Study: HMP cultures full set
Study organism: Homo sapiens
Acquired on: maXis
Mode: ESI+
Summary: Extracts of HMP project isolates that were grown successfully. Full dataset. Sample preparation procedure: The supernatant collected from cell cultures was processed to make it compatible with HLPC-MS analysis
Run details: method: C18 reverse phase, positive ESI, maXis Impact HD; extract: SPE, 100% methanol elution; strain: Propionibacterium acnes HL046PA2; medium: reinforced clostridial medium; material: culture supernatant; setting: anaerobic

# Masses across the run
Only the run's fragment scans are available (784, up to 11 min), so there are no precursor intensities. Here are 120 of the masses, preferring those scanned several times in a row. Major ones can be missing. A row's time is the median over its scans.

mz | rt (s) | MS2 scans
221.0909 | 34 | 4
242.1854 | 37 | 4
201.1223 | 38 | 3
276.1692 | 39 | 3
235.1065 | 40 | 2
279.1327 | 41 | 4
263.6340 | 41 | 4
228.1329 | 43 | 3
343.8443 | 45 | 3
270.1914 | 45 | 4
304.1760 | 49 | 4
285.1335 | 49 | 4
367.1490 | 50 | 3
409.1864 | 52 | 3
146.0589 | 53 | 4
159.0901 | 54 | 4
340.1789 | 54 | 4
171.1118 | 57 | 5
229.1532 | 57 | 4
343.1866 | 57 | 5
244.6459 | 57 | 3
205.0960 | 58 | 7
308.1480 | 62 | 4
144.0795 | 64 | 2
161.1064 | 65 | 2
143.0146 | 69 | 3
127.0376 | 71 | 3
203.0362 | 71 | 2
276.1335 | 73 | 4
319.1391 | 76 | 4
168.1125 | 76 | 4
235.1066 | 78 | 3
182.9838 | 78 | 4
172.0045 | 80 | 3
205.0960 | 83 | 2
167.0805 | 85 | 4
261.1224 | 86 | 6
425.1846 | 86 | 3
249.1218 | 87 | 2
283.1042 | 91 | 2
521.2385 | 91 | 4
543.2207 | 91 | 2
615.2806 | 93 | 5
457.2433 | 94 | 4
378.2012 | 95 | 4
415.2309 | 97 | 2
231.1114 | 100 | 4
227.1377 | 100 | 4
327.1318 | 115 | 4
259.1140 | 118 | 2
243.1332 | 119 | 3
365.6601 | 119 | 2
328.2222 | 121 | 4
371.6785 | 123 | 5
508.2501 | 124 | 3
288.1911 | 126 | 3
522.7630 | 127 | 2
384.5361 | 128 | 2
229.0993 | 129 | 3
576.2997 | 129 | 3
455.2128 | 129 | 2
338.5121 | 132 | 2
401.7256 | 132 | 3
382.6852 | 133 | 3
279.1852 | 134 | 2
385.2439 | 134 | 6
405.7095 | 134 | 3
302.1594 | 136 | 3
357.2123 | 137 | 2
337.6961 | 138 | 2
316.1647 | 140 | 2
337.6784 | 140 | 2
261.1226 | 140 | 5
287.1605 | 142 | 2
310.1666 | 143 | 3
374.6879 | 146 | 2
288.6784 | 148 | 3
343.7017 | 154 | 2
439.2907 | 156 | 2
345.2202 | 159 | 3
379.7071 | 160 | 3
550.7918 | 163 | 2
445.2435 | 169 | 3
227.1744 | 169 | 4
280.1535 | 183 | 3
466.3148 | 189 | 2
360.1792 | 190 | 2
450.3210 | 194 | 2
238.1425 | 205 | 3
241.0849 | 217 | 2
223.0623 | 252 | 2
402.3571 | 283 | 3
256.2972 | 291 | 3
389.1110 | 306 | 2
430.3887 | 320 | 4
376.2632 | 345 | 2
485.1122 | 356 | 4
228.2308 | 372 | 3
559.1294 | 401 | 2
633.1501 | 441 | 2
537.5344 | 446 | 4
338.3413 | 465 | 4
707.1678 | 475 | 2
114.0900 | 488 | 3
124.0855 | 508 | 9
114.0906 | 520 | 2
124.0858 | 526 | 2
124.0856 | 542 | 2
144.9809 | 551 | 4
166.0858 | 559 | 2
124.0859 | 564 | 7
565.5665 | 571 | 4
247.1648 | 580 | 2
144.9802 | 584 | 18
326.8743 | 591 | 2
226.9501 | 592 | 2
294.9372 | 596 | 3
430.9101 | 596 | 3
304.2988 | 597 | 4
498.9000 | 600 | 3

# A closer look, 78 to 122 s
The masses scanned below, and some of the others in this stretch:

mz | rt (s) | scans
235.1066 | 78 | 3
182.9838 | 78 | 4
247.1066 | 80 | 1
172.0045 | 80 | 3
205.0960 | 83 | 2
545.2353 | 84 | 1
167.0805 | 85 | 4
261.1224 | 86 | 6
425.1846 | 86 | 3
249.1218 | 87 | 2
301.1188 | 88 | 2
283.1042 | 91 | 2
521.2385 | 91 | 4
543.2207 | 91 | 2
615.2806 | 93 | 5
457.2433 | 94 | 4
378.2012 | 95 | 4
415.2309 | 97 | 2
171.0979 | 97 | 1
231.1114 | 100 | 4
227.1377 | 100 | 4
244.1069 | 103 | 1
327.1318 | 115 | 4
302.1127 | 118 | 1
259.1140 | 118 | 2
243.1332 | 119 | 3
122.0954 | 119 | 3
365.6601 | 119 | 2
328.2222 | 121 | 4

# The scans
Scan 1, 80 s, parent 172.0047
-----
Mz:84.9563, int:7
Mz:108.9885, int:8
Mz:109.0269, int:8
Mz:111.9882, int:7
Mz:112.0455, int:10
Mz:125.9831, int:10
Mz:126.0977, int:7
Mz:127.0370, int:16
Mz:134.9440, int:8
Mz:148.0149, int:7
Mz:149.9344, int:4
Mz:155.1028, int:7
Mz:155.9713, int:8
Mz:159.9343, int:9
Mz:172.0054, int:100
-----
Ion formula probably C6H6NO3S+. A better scan would help confirm this.

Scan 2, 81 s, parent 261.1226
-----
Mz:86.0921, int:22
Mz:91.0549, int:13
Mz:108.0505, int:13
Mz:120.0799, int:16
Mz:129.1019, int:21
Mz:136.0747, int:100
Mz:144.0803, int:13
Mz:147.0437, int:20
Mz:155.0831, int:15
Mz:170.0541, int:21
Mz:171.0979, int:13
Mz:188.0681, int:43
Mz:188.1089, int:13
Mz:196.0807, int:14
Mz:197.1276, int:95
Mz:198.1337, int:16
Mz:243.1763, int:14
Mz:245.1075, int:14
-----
Small ions: 144.0803 C10H10N+, 91.0549 C7H7+.

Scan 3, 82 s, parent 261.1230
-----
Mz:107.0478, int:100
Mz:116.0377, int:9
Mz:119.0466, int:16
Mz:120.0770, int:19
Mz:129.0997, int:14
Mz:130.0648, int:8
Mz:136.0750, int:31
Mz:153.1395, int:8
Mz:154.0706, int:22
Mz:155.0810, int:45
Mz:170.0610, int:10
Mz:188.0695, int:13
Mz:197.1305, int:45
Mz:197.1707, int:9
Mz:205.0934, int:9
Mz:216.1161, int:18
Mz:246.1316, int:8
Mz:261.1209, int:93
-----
[M+H]+ of C14H16N2O3; a weak lead is cyclo(tyrosyl-prolyl), O=C1NC(Cc2ccc(O)cc2)C(=O)N2CCCC12 or something close to it.
Peaks: 107.0478 C7H7O+; 130.0648 C9H8N+; 136.0750 C8H10NO+; 155.0810 C7H11N2O2+; 188.0695 C11H10NO2+; 261.1209 C14H17N2O3+ precursor

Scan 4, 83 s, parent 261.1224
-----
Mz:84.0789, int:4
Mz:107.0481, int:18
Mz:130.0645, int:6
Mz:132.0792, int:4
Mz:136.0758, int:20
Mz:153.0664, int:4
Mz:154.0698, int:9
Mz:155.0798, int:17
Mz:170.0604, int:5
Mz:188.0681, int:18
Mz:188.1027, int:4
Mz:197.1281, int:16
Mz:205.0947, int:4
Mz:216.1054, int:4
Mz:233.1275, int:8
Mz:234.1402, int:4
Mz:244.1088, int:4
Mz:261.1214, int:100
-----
[M+H]+ of C14H16N2O3; probably cyclo(tyrosyl-prolyl), O=C1NC(Cc2ccc(O)cc2)C(=O)N2CCCC12 or a near isomer.

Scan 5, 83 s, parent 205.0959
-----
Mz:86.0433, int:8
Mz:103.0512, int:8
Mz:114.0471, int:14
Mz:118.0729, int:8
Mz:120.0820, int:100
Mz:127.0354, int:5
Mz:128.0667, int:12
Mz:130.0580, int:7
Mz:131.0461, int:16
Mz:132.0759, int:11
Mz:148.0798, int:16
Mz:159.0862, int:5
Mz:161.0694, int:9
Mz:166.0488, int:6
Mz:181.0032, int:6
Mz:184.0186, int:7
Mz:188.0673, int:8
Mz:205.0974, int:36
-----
Composition C11H13N2O2+; not identified further. A better scan would help confirm this.

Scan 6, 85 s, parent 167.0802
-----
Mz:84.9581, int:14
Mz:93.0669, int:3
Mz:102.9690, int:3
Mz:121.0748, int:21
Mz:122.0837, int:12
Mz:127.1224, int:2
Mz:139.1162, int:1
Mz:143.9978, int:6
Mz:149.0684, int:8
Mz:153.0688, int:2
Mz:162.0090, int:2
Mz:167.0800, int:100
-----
Ion formula probably C8H11N2O2+. A better scan would help confirm this.

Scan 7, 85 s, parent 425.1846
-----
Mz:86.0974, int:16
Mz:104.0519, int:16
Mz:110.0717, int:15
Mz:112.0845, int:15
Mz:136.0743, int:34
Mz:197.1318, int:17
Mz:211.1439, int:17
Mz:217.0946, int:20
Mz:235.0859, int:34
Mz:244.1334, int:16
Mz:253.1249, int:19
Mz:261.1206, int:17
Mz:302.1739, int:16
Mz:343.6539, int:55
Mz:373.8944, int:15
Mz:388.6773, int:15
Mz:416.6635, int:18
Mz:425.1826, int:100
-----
Small ions: 86.0974 C5H12N+.

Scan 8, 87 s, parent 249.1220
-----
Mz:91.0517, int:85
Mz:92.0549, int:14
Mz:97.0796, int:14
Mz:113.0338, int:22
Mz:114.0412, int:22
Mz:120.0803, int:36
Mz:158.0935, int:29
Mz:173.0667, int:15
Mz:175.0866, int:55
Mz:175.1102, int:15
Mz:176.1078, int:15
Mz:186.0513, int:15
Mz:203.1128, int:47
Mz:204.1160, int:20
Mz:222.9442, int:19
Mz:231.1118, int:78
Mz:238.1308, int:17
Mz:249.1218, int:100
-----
Composition C13H17N2O3+; not identified further. A better scan would help confirm this.

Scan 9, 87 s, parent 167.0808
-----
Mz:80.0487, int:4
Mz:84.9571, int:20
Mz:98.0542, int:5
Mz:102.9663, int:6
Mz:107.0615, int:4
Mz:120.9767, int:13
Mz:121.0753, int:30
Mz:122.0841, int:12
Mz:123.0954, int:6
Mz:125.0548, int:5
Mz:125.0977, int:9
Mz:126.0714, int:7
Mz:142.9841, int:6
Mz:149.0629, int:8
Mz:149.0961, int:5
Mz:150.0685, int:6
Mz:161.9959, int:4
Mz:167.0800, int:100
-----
Ion formula probably C8H11N2O2+.

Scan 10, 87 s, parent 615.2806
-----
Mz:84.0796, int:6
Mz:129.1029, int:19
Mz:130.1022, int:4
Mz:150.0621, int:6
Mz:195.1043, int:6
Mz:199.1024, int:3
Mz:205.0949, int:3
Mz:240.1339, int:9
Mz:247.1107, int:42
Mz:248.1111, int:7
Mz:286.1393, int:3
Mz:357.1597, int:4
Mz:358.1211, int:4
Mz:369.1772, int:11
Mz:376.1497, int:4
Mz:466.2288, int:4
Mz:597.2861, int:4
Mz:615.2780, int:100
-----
Likely formula C26H42N6O9S ([M+H]+, ion C26H43N6O9S+). A better scan would help confirm this.
Peaks: 84.0796 C5H10N+; 129.1029 C6H13N2O+; 195.1043 C8H19O3S+; 199.1024 C4H15N4O5+; 240.1339 C11H18N3O3+; 286.1393 C12H20N3O5+; 358.1211 C14H20N3O8+; 615.2780 C26H43N6O9S+ precursor

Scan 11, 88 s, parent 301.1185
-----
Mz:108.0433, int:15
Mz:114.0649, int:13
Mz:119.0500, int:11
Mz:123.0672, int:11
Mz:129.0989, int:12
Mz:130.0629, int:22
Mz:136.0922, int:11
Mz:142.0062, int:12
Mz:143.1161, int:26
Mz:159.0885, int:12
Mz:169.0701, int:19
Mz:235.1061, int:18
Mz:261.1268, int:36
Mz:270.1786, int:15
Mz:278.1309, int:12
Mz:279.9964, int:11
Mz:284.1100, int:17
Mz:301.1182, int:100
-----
Ion formula probably C16H17N2O4+.

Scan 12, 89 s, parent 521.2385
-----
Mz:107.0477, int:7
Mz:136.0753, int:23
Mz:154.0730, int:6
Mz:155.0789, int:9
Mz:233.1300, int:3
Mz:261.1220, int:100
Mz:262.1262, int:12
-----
Comes out with scan 4, and together they fit one molecule, C14H16N2O3, as [M+H]+ there and [2M+H]+ here. So this ion is probably C28H33N4O6+.
Peaks: 136.0753 C8H10NO+; 261.1220 C14H17N2O3+

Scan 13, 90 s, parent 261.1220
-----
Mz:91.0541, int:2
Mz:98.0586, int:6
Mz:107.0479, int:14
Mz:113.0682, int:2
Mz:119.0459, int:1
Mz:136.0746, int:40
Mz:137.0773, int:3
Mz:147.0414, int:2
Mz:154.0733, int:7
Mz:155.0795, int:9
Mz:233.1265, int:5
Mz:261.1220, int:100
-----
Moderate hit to cyclo(tyrosyl-prolyl), O=C1C(Cc2ccc(O)cc2)N=C(O)C2CCCN12; C14H16N2O3 as [M+H]+. The formula is firmer than the structure.
Peaks: 91.0541 C7H7+; 98.0586 C5H8NO+; 107.0479 C7H7O+; 119.0459 C3H7N2O3+; 136.0746 C8H10NO+; 154.0733 C7H10N2O2+•; 233.1265 C13H17N2O2+; 261.1220 C14H17N2O3+ precursor

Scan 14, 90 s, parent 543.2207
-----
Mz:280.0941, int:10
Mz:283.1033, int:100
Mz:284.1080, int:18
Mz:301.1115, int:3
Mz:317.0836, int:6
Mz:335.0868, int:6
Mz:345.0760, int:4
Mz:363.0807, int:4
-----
Composition C28H32N4NaO6+; not identified further.
Peaks: 317.0836 C12H14N4NaO5+; 345.0760 C21H13O5+; 363.0807 C19H16NaO6+

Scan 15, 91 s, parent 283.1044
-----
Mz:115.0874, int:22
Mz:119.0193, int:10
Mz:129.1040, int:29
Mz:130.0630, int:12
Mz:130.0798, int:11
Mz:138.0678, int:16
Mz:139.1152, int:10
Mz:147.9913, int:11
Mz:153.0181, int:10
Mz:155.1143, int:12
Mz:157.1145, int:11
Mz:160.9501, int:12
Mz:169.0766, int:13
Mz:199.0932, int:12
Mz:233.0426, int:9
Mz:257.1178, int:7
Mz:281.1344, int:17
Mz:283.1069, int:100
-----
Elutes with scan 4, and together they fit one molecule, C14H16N2O3, as [M+H]+ there and [M+Na]+ here. That would make the ion C14H16N2NaO3+.

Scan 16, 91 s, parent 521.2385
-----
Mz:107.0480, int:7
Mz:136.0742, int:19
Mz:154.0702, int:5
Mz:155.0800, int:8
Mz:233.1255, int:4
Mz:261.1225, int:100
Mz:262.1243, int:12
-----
Elutes with scan 4, and the two masses fit one molecule, C14H16N2O3, as [M+H]+ there and [2M+H]+ here. The ion is then C28H33N4O6+.
Peaks: 107.0480 C7H7O+; 154.0702 C4H12NO5+; 155.0800 C7H11N2O2+; 261.1225 C14H17N2O3+

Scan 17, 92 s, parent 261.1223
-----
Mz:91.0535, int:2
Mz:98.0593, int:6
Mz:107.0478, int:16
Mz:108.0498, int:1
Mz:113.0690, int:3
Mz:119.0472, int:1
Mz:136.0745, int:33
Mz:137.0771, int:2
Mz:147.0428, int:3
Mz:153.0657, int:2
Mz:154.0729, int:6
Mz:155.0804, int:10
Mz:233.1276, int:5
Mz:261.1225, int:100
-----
Level 3: C14H16N2O3 | [M+H]+ | cyclo(tyrosyl-prolyl) or isomer | O=C1C(Cc2ccc(O)cc2)N=C(O)C2CCCN12.
Peaks: 91.0535 C7H7+; 98.0593 C5H8NO+; 107.0478 C7H7O+; 136.0745 C8H10NO+; 147.0428 C9H7O2+; 153.0657 C7H9N2O2+; 154.0729 C7H10N2O2+•; 155.0804 C7H11N2O2+; 233.1276 C13H17N2O2+; 261.1225 C14H17N2O3+ precursor

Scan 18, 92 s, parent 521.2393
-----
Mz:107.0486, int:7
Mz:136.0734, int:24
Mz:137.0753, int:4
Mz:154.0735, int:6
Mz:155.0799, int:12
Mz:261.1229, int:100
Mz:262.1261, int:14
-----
Elutes with scan 4, and the two masses fit one molecule, C14H16N2O3, as [M+H]+ there and [2M+H]+ here. That would make the ion C28H33N4O6+.
Peaks: 107.0486 C7H7O+; 155.0799 C7H11N2O2+; 261.1229 C14H17N2O3+

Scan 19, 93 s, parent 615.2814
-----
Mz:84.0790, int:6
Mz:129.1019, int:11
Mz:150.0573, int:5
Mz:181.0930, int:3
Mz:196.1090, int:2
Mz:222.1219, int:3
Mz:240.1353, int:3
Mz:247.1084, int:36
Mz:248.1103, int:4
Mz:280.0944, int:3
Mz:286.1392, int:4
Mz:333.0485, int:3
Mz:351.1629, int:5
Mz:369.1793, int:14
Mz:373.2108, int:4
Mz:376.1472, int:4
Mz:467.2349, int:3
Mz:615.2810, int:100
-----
Likely formula C26H42N6O9S ([M+H]+, ion C26H43N6O9S+). A better scan would help confirm this.
Peaks: 129.1019 C6H13N2O+; 150.0573 C5H12NO2S+; 181.0930 C4H13N4O4+; 247.1084 C13H15N2O3+; 286.1392 C12H20N3O5+; 467.2349 C23H35N2O8+; 615.2810 C26H43N6O9S+ precursor

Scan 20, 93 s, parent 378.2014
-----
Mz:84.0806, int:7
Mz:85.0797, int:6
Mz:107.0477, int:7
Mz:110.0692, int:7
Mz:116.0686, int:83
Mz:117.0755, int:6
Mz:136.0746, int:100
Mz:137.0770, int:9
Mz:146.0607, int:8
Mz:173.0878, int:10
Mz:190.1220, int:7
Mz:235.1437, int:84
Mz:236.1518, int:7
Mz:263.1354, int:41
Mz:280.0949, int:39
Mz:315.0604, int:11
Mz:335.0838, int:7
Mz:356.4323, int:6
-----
[M+H]+ of C19H27N3O5; a weak lead is Tyr-Val-Pro, CC(C)C(NC(=O)C(N)Cc1ccc(O)cc1)C(=O)N1CCCC1C(=O)O or something close to it. Class: Carboxylic acids and derivatives. A better scan would help confirm this.
Peaks: 84.0806 C5H10N+; 136.0746 C8H10NO+; 146.0607 C9H8NO+; 190.1220 C12H16NO+; 235.1437 C13H19N2O2+

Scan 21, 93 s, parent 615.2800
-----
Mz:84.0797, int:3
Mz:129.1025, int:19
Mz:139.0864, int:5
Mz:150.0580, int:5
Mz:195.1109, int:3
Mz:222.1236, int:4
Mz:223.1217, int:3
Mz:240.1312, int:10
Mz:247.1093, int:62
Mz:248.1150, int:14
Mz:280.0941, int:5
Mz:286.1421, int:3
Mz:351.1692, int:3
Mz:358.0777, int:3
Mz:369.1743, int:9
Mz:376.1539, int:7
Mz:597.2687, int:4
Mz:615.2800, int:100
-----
Likely formula C26H42N6O9S ([M+H]+, ion C26H43N6O9S+).
Peaks: 84.0797 C5H10N+; 129.1025 C6H13N2O+; 139.0864 C7H11N2O+; 150.0580 C5H12NO2S+; 222.1236 C11H16N3O2+; 351.1692 C13H27N4O5S+; 597.2687 C26H41N6O8S+; 615.2800 C26H43N6O9S+ precursor
Ranked candidates for C26H42N6O9S [M+H]+: CSCCC(NC(=O)C1CCCN1C(=O)C(CCC(=O)O)NC(=O)C(CCCCN)NC(=O)C1CCC(=O)N1)C(=O)O (in silico) 23%; something else 77%

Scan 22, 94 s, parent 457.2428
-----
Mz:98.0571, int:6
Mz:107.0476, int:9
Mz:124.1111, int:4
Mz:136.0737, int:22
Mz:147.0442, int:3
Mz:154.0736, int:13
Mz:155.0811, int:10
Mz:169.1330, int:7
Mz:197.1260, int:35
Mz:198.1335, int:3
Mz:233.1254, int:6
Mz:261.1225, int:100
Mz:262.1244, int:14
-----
[M+H]+ of C24H32N4O5; a weak lead is Mabetailiamide, CC(C)C1NC(=O)C2CCCN2C(=O)C(Cc2ccc(O)cc2)NC(=O)C2CCCN2C1=O or something close to it.
Peaks: 154.0736 C7H10N2O2+•; 155.0811 C7H11N2O2+; 169.1330 C9H17N2O+; 261.1225 C14H17N2O3+

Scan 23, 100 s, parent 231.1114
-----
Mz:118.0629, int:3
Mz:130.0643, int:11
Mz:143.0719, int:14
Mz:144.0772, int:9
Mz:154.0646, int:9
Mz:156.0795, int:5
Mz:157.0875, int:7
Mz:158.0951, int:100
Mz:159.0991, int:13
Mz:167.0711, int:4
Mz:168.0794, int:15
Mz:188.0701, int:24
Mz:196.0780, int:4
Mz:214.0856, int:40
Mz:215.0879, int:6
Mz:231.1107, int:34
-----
[M+H]+, C13H14N2O2, CC1NC(C(=O)O)Cc2c1[nH]c1ccccc21, Tetrahydroharman-3-carboxylic acid [level 2].
Peaks: 130.0643 C9H8N+ indolylmethyl (quinolinium); 143.0719 C10H9N+•; 154.0646 C11H8N+; 156.0795 C11H10N+; 158.0951 C11H12N+; 168.0794 C12H10N+; 188.0701 C11H10NO2+; 214.0856 C13H12NO2+; 231.1107 C13H15N2O2+ precursor

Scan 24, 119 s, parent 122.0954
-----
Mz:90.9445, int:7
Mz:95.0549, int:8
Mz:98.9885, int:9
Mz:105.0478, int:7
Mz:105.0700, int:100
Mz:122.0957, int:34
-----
Composition C8H12N+; not identified further.
Peaks: 105.0700 C8H9+; 122.0957 C8H12N+ precursor

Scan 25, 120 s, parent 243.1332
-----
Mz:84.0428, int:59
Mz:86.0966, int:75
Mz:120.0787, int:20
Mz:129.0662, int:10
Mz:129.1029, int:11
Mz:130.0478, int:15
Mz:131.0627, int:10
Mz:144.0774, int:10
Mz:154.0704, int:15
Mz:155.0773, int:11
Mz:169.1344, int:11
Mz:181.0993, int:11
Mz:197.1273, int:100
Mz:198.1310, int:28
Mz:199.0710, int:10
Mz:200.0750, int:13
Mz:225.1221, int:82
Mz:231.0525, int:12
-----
Likely formula C11H18N2O4 ([M+H]+, ion C11H19N2O4+).
Peaks: 86.0966 C5H12N+; 129.0662 C5H9N2O2+; 129.1029 C6H13N2O+; 197.1273 C10H17N2O2+; 199.0710 C8H11N2O4+; 225.1221 C11H17N2O3+
Ranked candidates for C11H18N2O4 [M+H]+: CC(C)CC1NC(=O)C(CCC(=O)O)NC1=O 38%; Pyroglutamylleucine, CC(C)CC(NC(=O)C1CCC(=O)N1)C(=O)O 6%; 3-(5-butan-2-yl-3,6-dioxopiperazin-2-yl)propanoic acid, CCC(C)C1NC(=O)C(CCC(=O)O)NC1=O 6%; something else 50%

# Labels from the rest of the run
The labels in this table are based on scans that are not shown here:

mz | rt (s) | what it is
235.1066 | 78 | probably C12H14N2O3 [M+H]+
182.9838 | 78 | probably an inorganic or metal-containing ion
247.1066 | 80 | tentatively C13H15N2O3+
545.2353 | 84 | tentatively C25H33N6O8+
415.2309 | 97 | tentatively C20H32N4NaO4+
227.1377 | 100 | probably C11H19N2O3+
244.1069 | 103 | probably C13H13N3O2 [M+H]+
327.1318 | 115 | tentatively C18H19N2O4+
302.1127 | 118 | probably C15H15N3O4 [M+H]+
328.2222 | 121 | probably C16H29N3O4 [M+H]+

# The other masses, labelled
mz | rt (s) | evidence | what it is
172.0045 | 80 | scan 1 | tentatively C6H6NO3S+
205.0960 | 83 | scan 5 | probably C11H13N2O2+
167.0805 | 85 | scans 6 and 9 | tentatively C8H11N2O2+
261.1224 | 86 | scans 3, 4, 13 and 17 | likely cyclo(tyrosyl-prolyl) or an isomer, C14H16N2O3 [M+H]+
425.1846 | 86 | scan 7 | unknown
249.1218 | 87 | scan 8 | probably C13H17N2O3+
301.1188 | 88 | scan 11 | tentatively C16H17N2O4+
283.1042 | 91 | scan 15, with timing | probably [M+Na]+ of the molecule that gives 261.1224 (likely cyclo(tyrosyl-prolyl) or an isomer)
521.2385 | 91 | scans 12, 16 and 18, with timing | probably [2M+H]+ of the molecule that gives 261.1224 (likely cyclo(tyrosyl-prolyl) or an isomer)
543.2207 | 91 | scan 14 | C28H32N4NaO6+
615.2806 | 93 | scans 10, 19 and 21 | probably C26H42N6O9S [M+H]+
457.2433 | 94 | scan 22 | tentatively Mabetailiamide or an isomer, C24H32N4O5 [M+H]+
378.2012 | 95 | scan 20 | tentatively Tyr-Val-Pro or an isomer, C19H27N3O5 [M+H]+
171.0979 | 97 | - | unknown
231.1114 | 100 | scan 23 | putatively Tetrahydroharman-3-carboxylic acid, C13H14N2O2 [M+H]+
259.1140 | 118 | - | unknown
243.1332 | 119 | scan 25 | probably C11H18N2O4 [M+H]+
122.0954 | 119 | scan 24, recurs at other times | C8H12N+ (perhaps background, or a peak's tail)
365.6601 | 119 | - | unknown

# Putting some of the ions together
- At 86 s, 3 masses probably come from one molecule, likely cyclo(tyrosyl-prolyl) or an isomer (C14H16N2O3): 261.1224 [M+H]+, 283.1042 [M+Na]+ and 521.2385 [2M+H]+.